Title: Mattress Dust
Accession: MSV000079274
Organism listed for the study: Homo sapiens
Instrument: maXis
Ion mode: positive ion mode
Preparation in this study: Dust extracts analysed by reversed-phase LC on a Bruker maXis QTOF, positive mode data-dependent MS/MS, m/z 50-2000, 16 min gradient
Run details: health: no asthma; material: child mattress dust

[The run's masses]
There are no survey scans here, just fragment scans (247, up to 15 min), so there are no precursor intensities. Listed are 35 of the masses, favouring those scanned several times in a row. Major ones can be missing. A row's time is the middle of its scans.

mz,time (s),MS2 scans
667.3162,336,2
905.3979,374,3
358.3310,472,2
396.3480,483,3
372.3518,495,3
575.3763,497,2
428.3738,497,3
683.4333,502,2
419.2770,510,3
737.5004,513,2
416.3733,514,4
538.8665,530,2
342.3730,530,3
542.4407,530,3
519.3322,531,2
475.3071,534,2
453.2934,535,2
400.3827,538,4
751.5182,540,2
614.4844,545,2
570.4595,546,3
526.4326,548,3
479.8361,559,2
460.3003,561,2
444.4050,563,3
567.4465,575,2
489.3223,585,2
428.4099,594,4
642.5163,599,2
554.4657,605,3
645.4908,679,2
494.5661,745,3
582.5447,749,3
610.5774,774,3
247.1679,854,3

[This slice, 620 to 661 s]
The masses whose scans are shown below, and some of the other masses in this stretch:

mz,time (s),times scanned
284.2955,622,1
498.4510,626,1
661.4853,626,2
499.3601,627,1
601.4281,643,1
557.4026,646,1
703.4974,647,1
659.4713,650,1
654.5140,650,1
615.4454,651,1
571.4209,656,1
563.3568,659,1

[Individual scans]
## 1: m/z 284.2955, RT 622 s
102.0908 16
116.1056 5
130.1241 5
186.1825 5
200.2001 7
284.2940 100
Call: Tentatively Dodecanamide, N-hexyl-, CCCCCCCCCCCC(=O)NCCCCCC or a related isomer (C18H37NO, [M+H]+).
Peak assignments: m/z 102.0908 C5H12NO+; m/z 116.1056 C6H14NO+; m/z 130.1241 C7H16NO+; m/z 200.2001 C12H26NO+; m/z 284.2940 precursor

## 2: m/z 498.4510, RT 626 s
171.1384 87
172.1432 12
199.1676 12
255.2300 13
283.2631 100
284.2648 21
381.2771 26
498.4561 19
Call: Ranked ion formulas (unconfirmed): C30H60NO4+ 0.68. If C30H60NO4+: fragment formulas: 283.2631 C18H35O2+, 255.2300 C16H31O2+, 199.1676 C12H23O2+, 171.1384 C10H19O2+.

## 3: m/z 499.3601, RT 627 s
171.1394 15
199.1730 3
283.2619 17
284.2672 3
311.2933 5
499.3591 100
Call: Likely formula C26H52O7 ([M+Na]+, ion C26H52NaO7+).
Peak assignments: m/z 171.1394 C10H19O2+; m/z 283.2619 C18H35O2+; m/z 311.2933 C20H39O2+; m/z 499.3591 precursor
Ranked candidates for C26H52O7 [M+Na]+: CCCCCCCCCCCCCCCC(=O)OCCOCCOCCOCCOCCO: 46%; CCCCCCCCOCCOCCOCCOCCOCCOC(=O)CCCCCCC: 7%; none of these: 47%

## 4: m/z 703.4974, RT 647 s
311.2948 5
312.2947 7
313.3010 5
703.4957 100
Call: Ion formula probably C36H72NaO11+.

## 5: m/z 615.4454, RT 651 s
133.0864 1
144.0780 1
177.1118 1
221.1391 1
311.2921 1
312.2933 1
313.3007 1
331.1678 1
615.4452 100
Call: Tentatively CCCCCCCCCCCCCCCCCC(=O)OCCOCCOCCOCCOCCOCCOCCO or a related isomer (C32H64O9, [M+Na]+). This ion alone may not settle the call.
Peak assignments: m/z 311.2921 C20H39O2+; m/z 615.4452 precursor

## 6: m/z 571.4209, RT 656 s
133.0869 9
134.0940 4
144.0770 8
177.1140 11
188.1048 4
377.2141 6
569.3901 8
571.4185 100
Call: Ion formula probably C30H60NaO8+. This ion alone may not settle the call.

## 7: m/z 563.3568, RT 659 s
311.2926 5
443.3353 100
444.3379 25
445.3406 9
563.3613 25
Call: Ion formula probably C30H52NaO8+.
Peak assignments: m/z 311.2926 C20H39O2+; m/z 563.3613 precursor
Ranked candidates for C30H52O8 [M+Na]+: CCCCCCCCCCCCCOCCOCCOCCOCCOCCOC(=O)c1ccccc1O (in silico): 14%; none of these: 86%

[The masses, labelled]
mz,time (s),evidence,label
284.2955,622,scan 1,"tentatively Dodecanamide, N-hexyl- or an isomer, C18H37NO [M+H]+, usually a lab contaminant"
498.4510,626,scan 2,not assigned
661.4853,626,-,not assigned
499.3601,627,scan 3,probably C26H52O7 [M+Na]+
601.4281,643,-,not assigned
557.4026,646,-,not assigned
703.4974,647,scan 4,tentatively C36H72NaO11+
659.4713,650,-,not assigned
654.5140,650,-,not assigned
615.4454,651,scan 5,"tentatively CCCCCCCCCCCCCCCCCC(=O)OCCOCCOCCOCCOCCOCCOCCO or an isomer, C32H64O9 [M+Na]+, usually a lab contaminant"
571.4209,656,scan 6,tentatively C30H60NaO8+
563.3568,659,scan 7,tentatively C30H52NaO8+